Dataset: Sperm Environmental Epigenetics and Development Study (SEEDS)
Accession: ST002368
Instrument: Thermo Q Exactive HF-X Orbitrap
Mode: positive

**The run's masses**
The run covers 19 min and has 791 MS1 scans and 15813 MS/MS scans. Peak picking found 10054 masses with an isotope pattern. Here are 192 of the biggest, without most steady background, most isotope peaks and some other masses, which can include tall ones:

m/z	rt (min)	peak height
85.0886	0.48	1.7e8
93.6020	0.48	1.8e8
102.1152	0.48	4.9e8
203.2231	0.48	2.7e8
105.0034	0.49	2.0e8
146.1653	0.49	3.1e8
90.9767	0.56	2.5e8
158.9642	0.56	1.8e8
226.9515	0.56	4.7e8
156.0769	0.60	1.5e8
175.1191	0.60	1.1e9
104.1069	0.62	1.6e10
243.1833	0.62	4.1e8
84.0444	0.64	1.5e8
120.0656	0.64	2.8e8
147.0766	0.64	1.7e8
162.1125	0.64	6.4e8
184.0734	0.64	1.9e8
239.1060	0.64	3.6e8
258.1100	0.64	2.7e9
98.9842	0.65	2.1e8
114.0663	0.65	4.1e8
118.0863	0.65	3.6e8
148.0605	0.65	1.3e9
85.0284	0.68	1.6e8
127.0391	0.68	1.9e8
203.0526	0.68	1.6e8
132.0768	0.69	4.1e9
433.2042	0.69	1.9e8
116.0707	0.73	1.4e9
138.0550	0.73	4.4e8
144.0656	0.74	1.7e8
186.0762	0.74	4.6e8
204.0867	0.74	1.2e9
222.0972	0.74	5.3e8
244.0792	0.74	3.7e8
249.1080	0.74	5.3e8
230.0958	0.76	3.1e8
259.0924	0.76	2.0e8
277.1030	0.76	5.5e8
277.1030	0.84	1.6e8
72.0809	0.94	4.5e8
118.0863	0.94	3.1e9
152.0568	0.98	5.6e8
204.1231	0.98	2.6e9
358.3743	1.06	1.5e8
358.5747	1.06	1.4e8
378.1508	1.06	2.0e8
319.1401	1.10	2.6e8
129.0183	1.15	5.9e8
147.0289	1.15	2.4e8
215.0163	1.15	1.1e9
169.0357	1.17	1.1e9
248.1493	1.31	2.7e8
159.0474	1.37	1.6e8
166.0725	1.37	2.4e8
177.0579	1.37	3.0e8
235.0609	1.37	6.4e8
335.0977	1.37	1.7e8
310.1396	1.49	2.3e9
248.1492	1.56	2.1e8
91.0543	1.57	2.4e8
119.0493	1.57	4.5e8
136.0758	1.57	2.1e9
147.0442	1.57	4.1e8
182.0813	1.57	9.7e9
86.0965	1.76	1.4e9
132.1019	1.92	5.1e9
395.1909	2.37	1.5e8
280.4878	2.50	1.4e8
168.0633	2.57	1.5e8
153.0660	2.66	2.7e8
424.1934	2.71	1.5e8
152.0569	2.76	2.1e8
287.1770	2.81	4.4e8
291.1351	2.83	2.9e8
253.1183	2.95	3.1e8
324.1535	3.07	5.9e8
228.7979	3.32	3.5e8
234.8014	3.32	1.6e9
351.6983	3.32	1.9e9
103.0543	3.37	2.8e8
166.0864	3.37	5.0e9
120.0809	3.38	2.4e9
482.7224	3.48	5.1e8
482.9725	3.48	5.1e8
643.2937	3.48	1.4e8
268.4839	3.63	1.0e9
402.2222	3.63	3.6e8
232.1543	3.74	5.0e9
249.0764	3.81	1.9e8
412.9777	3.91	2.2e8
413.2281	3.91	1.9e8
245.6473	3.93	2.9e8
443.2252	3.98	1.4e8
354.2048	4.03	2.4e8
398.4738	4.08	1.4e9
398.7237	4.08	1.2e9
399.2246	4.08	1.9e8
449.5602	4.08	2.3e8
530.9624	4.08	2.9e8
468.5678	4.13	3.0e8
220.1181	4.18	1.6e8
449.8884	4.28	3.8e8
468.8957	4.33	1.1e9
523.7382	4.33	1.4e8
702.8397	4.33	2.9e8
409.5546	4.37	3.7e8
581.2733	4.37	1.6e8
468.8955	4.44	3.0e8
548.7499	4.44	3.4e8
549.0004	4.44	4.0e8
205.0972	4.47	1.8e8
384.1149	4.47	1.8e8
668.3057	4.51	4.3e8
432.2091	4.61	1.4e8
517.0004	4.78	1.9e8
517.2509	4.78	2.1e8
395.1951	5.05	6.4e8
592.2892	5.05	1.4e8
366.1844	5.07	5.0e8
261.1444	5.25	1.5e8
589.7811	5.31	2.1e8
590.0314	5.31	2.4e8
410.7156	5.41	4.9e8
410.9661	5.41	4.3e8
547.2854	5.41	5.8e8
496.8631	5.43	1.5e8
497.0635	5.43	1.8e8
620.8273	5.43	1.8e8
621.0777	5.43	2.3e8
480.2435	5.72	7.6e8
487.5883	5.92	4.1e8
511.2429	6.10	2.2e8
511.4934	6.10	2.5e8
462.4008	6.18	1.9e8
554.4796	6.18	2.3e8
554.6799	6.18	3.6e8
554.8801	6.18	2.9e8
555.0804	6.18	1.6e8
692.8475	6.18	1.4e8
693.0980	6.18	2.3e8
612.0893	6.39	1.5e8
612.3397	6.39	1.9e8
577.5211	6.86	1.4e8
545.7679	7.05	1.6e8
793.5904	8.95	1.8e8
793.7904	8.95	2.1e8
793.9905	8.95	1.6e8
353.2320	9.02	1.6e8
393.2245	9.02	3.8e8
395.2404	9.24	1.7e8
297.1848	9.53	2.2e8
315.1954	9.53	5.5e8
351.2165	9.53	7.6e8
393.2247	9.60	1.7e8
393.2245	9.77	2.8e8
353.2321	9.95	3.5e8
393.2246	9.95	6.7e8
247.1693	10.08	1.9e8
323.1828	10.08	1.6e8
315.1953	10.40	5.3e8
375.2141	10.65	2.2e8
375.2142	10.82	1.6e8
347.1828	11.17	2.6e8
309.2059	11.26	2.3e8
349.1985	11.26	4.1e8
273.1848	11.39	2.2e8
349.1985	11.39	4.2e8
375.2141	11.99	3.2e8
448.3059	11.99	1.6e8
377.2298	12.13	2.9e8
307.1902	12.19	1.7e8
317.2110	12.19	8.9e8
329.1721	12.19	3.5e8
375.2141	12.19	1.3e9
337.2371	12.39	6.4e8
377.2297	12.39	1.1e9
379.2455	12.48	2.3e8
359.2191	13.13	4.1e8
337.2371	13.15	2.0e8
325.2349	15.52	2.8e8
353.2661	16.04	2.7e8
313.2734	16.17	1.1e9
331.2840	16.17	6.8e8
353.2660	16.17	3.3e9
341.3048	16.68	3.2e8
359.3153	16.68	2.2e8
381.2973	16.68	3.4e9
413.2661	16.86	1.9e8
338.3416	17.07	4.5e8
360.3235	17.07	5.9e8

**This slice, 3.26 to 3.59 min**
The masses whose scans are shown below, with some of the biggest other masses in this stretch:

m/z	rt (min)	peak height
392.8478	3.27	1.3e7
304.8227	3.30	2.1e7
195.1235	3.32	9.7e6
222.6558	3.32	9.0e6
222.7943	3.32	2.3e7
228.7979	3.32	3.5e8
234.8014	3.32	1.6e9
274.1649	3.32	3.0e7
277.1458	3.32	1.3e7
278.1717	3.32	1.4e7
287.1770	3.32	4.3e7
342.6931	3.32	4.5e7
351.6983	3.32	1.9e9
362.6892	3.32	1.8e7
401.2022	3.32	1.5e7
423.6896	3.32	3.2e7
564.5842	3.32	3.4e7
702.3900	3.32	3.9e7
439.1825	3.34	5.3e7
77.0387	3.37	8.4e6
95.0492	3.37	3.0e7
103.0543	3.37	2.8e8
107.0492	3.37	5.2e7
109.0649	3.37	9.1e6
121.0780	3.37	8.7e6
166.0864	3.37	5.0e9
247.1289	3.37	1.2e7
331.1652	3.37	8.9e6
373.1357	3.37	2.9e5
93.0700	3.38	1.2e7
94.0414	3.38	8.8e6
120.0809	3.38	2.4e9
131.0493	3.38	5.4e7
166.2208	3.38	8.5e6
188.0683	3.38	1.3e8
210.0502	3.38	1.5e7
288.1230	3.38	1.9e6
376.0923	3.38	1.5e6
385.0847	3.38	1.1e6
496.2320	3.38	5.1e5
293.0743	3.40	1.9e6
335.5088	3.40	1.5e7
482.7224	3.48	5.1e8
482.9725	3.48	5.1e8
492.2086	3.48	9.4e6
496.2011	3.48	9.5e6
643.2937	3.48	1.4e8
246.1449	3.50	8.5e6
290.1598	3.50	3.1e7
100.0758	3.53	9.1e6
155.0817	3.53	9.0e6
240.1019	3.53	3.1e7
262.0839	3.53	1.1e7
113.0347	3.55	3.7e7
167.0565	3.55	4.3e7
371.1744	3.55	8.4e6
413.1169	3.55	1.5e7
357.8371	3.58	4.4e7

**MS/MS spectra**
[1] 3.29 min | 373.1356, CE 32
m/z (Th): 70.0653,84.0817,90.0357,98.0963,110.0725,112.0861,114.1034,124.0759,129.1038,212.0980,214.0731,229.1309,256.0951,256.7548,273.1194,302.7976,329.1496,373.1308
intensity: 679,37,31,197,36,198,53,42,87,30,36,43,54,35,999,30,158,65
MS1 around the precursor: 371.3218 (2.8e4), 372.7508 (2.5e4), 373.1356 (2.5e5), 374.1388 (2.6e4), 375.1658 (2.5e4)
Formula candidates: C14H21N4O8+ 0.29. Small ions: 98.0963 C6H12N+, 70.0653 C4H8N+. Commonly read as 70.0653 (proline immonium), though other structures fit.

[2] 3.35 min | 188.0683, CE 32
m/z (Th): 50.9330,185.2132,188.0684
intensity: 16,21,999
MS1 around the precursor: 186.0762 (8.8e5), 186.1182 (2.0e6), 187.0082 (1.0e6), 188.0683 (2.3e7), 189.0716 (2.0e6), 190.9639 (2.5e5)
Composition C9H11NNaO2+; not identified further. Another ion of the same compound would help confirm this.

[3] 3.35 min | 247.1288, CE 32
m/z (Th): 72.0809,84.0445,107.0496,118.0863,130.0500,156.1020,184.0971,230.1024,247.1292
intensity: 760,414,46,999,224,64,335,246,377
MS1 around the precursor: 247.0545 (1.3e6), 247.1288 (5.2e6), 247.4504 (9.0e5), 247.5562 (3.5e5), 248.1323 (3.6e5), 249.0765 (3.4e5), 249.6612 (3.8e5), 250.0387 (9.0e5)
Likely gamma-glutamylvaline, CC(C)C(NC(=O)CCC(N)C(=O)O)C(=O)O (C10H18N2O5, [M+H]+). Class: Carboxylic acids and derivatives.
Structure candidates for C10H18N2O5 [M+H]+, most likely first:
  gamma-glutamylvaline, CC(C)C(NC(=O)CCC(N)C(=O)O)C(=O)O 71%
  2-amino-5-[[(1S)-1-carboxybutyl]amino]-5-oxopentanoic acid, CCCC(NC(=O)CCC(N)C(=O)O)C(=O)O 4%
  other 25%
Peaks:
  247.1292: C10H19N2O5+ precursor
  230.1024: C10H16NO5+ (NH3 lost)
  184.0971: C9H14NO3+ (CH5NO2 lost)
  156.1020: C8H14NO2+ (C2H5NO3 lost)
  130.0500: C5H8NO3+ from *C(=O)CCC(N)C(=O)O
  118.0863: C5H12NO2+ from *NC(C(=O)O)C(C)C
  107.0496: C7H7O+
  84.0445: C4H6NO+
  72.0809: C4H10N+ valine immonium

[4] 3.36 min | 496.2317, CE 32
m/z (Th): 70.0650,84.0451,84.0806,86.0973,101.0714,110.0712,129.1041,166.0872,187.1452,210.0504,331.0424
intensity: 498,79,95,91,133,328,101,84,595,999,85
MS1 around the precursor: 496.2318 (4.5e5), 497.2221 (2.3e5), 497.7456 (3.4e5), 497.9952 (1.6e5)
Small ions: 110.0712 C5H8N3+, 101.0714 C4H9N2O+, 84.0806 C5H10N+, 70.0650 C4H8N+. Commonly read as 110.0712 (histidine immonium), 70.0650 (proline immonium), though other structures fit.

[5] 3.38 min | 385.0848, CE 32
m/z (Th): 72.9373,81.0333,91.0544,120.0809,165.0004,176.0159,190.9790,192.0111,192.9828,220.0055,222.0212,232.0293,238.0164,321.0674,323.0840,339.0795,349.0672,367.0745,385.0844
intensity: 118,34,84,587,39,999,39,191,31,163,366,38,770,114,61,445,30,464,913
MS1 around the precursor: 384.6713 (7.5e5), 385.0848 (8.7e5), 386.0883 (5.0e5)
Neutral losses: H2O to 367.0745, CH2O2 to 339.0795. Small ions: 120.0809 C8H10N+, 91.0544 C7H7+. Commonly read as 120.0809 (phenylalanine immonium), though other structures fit.

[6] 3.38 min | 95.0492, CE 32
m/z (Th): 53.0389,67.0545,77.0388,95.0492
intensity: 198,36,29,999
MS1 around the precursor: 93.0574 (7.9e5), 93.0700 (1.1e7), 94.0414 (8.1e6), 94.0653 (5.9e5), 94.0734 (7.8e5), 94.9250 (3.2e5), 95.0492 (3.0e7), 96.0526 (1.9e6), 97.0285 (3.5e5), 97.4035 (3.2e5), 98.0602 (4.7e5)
C6H7O+; most likely C6H6O as [M+H]+. No structure assigned.
Structure candidates for C6H6O [M+H]+, most likely first:
  Phenol, Oc1ccccc1 21%
  other 79%
Peaks:
  95.0492: C6H7O+ precursor
  77.0388: C6H5+ (H2O lost)
  67.0545: C5H7+ (CO lost)
  53.0389: C4H5+ (C2H2O lost)

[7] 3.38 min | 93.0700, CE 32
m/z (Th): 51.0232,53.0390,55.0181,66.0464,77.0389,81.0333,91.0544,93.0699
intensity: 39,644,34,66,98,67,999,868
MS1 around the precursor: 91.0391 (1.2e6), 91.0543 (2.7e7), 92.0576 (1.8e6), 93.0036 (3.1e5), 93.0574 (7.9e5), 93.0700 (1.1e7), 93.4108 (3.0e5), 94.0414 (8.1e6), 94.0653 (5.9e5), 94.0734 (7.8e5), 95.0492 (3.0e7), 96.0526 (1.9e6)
Composition C7H9+; not identified further.

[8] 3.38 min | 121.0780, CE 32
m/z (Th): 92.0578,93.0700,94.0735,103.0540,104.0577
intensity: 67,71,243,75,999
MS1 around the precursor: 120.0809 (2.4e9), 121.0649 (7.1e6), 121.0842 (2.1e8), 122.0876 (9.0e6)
Small ions: 93.0700 C7H9+. The spectrum may be mixed.

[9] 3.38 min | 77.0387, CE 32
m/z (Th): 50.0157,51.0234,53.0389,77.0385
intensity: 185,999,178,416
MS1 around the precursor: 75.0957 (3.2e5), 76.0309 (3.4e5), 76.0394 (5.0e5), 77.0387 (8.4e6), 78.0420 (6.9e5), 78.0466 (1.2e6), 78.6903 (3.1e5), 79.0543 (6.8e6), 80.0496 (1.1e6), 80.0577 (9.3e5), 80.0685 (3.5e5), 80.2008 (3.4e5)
Elutes with scan 6, whose fragments include this mass, so it may be a piece broken off in the ion source. Without that clue: Composition C6H5+; not identified further.
Peaks:
  77.0385: C6H5+ precursor
  51.0234: C4H3+ (C2H2 lost)
  50.0157: C4H2+•

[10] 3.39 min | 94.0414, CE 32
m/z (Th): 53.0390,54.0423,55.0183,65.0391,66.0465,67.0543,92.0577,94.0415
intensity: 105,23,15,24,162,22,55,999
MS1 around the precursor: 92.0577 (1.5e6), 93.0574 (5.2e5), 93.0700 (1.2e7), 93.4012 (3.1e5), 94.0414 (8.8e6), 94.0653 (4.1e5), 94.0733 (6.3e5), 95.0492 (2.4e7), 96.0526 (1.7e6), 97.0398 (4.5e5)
Neutral losses: CO to 66.0465. Small ions: 65.0391 C5H5+, 55.0183 C3H3O+, 53.0390 C4H5+.

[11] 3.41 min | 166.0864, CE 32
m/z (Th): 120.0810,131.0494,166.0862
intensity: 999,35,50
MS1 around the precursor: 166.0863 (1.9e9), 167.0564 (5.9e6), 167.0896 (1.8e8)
Comes out with scan 2, and the two masses fit one molecule, C9H11NO2, as [M+Na]+ there and [M+H]+ here. [M+H]+, C9H11NO2, NC(Cc1ccccc1)C(=O)O, Phenylalanine [level 2]. Belongs to Carboxylic acids and derivatives.
Peaks:
  166.0862: C9H12NO2+ precursor
  131.0494: C9H7O+ (H2O + NH3 lost)
  120.0810: C8H10N+ (CH2O2 lost)

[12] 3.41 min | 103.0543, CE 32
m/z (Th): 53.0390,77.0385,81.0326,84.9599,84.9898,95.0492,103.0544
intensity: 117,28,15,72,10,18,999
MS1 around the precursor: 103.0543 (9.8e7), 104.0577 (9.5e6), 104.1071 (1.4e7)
Composition C8H7+; not identified further. May be an in-source fragment.
Peaks:
  103.0544: C8H7+ precursor
  77.0385: C6H5+ (C2H2 lost)
  53.0390: C4H5+ (C4H2 lost)

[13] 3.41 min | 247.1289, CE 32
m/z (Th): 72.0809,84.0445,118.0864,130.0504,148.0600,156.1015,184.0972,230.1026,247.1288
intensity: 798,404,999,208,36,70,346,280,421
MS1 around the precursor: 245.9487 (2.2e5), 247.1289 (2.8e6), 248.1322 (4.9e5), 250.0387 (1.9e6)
Likely gamma-glutamylvaline, CC(C)C(NC(=O)CCC(N)C(=O)O)C(=O)O (C10H18N2O5, [M+H]+). Class: Carboxylic acids and derivatives.
Structure candidates for C10H18N2O5 [M+H]+, most likely first:
  gamma-glutamylvaline, CC(C)C(NC(=O)CCC(N)C(=O)O)C(=O)O 71%
  2-amino-5-[[(1S)-1-carboxybutyl]amino]-5-oxopentanoic acid, CCCC(NC(=O)CCC(N)C(=O)O)C(=O)O 4%
  other 25%
Peaks:
  247.1288: C10H19N2O5+ precursor
  230.1026: C10H16NO5+ (NH3 lost)
  184.0972: C9H14NO3+ (CH5NO2 lost)
  156.1015: C8H14NO2+ (C2H5NO3 lost)
  130.0504: C5H8NO3+ from *C(=O)CCC(N)C(=O)O
  118.0864: C5H12NO2+ from *NC(C(=O)O)C(C)C
  84.0445: C4H6NO+
  72.0809: C4H10N+ valine immonium

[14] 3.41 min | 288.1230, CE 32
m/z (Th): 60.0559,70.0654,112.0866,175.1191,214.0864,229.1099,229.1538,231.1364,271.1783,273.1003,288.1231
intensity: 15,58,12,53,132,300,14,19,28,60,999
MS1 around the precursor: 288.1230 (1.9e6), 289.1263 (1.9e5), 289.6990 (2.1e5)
Composition C16H18NO4+; not identified further.
Peaks:
  288.1231: C16H18NO4+ precursor
  273.1003: C15H15NO4+•
  229.1099: C14H15NO2+•
  214.0864: C13H12NO2+ (C3H6O2 lost)
  70.0654: C4H8N+

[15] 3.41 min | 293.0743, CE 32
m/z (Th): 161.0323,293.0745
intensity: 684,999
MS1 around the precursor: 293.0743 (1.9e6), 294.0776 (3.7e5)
C11H14N2NaO6+; most likely C11H14N2O6 as [M+Na]+. No structure assigned. Another ion of the same compound would help confirm this.
Peaks:
  293.0745: C11H14N2NaO6+ precursor
  161.0323: C6H6N2NaO2+

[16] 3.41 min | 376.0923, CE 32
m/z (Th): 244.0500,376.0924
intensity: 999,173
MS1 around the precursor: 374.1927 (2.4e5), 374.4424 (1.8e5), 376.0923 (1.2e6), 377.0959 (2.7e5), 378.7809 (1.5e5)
Tentatively O=S(=O)(O)CCNc1ncnc2c1ncn2C1OC(CO)C(O)C1O (C12H17N5O7S, [M+H]+). Class: Purine nucleosides.
Structure candidates for C12H17N5O7S [M+H]+, most likely first:
  O=S(=O)(O)CCNc1ncnc2c1ncn2C1OC(CO)C(O)C1O 57%
  other 43%
Peaks:
  376.0924: C12H18N5O7S+ precursor
  244.0500: C7H10N5O3S+

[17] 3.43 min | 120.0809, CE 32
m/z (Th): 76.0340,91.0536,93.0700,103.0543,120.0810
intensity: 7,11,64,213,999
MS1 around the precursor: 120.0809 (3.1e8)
Appears at about the same time as scan 11, which has this ion among its fragments, so it may be a piece formed before the scan. Going by this scan only: Composition C8H10N+; not identified further. May be an in-source fragment.
Peaks:
  120.0810: C8H10N+ precursor
  103.0543: C8H7+ (NH3 lost)
  93.0700: C7H9+ (HCN lost)
  91.0536: C7H7+ (CH3N lost)

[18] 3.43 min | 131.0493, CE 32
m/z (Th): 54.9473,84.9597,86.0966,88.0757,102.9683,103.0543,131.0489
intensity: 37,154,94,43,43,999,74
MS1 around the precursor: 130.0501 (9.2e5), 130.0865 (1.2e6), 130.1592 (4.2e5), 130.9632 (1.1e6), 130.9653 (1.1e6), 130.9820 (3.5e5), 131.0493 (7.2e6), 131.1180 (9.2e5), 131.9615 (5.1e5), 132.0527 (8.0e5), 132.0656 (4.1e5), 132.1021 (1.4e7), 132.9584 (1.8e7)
Composition C9H7O+; not identified further.
Peaks:
  131.0489: C9H7O+ precursor
  103.0543: C8H7+ (CO lost)

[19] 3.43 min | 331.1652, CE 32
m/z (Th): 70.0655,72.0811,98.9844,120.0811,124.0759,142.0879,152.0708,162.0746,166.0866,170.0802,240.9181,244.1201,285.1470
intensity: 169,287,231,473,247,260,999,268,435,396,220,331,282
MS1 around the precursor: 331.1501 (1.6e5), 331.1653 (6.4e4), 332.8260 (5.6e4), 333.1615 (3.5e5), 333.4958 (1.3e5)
Appears at about the same time as scan 11, and the two masses fit one molecule, C9H11NO2, as [M+H]+ there and [2M+H]+ here. So this ion is probably C18H23N2O4+.
Peaks:
  244.1201: C14H16N2O2+•
  166.0866: C9H12NO2+
  152.0708: C8H10NO2+
  124.0759: C7H10NO+
  120.0811: C8H10N+
  72.0811: C4H10N+
  70.0655: C4H8N+

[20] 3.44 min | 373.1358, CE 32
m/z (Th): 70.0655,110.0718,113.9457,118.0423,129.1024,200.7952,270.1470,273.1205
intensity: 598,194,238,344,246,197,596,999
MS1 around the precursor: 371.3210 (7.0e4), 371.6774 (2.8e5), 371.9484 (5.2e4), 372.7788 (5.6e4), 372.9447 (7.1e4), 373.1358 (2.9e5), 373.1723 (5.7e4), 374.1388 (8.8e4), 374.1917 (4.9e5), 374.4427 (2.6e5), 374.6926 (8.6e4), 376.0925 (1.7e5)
Small ions: 129.1024 C6H13N2O+, 110.0718 C5H8N3+, 70.0655 C4H8N+. Commonly read as 110.0718 (histidine immonium), 70.0655 (proline immonium), though other structures fit.

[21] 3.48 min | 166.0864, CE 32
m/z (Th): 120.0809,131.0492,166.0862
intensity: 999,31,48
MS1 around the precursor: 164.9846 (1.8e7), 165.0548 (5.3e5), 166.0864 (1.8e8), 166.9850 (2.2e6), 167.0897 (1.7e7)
Appears at about the same time as scan 2, and the two masses fit one molecule, C9H11NO2, as [M+Na]+ there and [M+H]+ here. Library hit: Phenylalanine; C9H11NO2; [M+H]+; NC(Cc1ccccc1)C(=O)O. (Organic acids and derivatives > Carboxylic acids and derivatives).
Peaks:
  166.0862: C9H12NO2+ precursor
  131.0492: C9H7O+ (H2O + NH3 lost)
  120.0809: C8H10N+ (CH2O2 lost)

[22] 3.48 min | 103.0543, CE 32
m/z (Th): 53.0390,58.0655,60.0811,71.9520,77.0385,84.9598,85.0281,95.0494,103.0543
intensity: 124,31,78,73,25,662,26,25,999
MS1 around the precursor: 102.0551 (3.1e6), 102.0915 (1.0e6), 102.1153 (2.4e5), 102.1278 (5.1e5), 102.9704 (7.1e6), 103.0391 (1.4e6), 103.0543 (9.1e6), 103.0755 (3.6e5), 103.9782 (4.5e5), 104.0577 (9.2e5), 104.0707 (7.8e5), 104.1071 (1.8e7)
Best ion formula, uncertain: C8H7+. This scan alone may not settle the call. The spectrum may be mixed.

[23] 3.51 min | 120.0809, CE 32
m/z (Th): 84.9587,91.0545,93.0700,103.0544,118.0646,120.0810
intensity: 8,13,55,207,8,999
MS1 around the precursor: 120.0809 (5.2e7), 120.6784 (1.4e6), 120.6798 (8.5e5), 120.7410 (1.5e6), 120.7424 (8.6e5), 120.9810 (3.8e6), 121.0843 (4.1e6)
Appears at about the same time as scan 11, which has this ion among its fragments, so it may be a piece broken off in the ion source. From this scan alone: Composition C8H10N+; not identified further. May be an in-source fragment.
Peaks:
  120.0810: C8H10N+ precursor
  103.0544: C8H7+ (NH3 lost)
  93.0700: C7H9+ (HCN lost)
  91.0545: C7H7+ (CH3N lost)

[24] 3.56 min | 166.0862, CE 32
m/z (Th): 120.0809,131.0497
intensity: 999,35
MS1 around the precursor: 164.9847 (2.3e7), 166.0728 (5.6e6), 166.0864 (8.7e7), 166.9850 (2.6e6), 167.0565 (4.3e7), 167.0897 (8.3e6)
This mass peaks at the same time as that of scan 2, and together they fit one molecule, C9H11NO2, as [M+Na]+ there and [M+H]+ here. Level 2: Phenylalanine | C9H11NO2 | [M+H]+ | NC(Cc1ccccc1)C(=O)O. Class: Organic acids and derivatives > Carboxylic acids and derivatives.
Peaks:
  131.0497: C9H7O+ (H2O + NH3 lost)
  120.0809: C8H10N+ (CH2O2 lost)

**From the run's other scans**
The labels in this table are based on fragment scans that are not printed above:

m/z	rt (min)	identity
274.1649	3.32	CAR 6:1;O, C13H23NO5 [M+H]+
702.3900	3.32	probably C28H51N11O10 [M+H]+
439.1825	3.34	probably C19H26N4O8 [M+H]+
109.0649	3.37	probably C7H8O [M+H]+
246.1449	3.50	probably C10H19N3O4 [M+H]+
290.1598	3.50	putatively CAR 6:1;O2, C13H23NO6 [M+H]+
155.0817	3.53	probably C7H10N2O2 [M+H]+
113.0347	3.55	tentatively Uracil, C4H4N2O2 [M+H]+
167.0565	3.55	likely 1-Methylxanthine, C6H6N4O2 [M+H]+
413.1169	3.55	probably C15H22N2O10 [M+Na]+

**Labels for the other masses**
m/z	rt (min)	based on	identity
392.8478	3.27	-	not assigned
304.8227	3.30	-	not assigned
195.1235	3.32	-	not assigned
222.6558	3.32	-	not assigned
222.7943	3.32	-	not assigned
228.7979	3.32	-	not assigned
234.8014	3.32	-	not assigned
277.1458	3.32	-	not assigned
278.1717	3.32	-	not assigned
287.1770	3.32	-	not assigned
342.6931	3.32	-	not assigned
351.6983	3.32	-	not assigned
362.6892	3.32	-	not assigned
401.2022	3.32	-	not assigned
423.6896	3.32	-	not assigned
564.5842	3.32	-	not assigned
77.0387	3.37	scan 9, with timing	C6H5+, probably an in-source fragment of the molecule that gives 95.0492 (C6H6O)
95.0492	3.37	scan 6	probably C6H6O [M+H]+
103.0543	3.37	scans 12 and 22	C8H7+
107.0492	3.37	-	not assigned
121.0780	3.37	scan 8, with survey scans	probably an isotope peak of 120.0809
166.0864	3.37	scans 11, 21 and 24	putatively Phenylalanine, C9H11NO2 [M+H]+
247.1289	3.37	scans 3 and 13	likely gamma-glutamylvaline, C10H18N2O5 [M+H]+
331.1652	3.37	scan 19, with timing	probably [2M+H]+ of the molecule that gives 166.0864 (putatively Phenylalanine)
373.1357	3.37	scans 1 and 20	not assigned
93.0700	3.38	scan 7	probably C7H9+
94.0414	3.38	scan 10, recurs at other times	not assigned (perhaps background, or a peak's tail)
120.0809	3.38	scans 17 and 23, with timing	C8H10N+, probably an in-source fragment of the molecule that gives 166.0864 (putatively Phenylalanine)
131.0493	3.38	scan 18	C9H7O+
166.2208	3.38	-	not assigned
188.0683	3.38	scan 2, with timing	probably [M+Na]+ of the molecule that gives 166.0864 (putatively Phenylalanine)
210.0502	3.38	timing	probably [M+2Na-H]+ of the molecule that gives 166.0864 (putatively Phenylalanine)
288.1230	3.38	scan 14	C16H18NO4+
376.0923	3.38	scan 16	tentatively O=S(=O)(O)CCNc1ncnc2c1ncn2C1OC(CO)C(O)C1O, C12H17N5O7S [M+H]+
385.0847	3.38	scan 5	not assigned
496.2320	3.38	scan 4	not assigned
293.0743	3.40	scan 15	probably C11H14N2O6 [M+Na]+
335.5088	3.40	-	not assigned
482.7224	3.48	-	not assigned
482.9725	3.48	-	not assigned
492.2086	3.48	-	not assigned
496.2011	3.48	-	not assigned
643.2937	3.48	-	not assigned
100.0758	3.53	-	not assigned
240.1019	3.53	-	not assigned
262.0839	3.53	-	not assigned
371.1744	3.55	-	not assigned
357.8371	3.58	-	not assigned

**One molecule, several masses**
- At 3.37 min, 5 masses probably come from one molecule, putatively Phenylalanine (C9H11NO2): 166.0864 [M+H]+, 188.0683 [M+Na]+, 210.0502 [M+2Na-H]+, 331.1652 [2M+H]+ and 120.0809 fragment.
- At 3.37 min, 2 masses probably come from one molecule, C6H6O: 95.0492 [M+H]+ and 77.0387 fragment.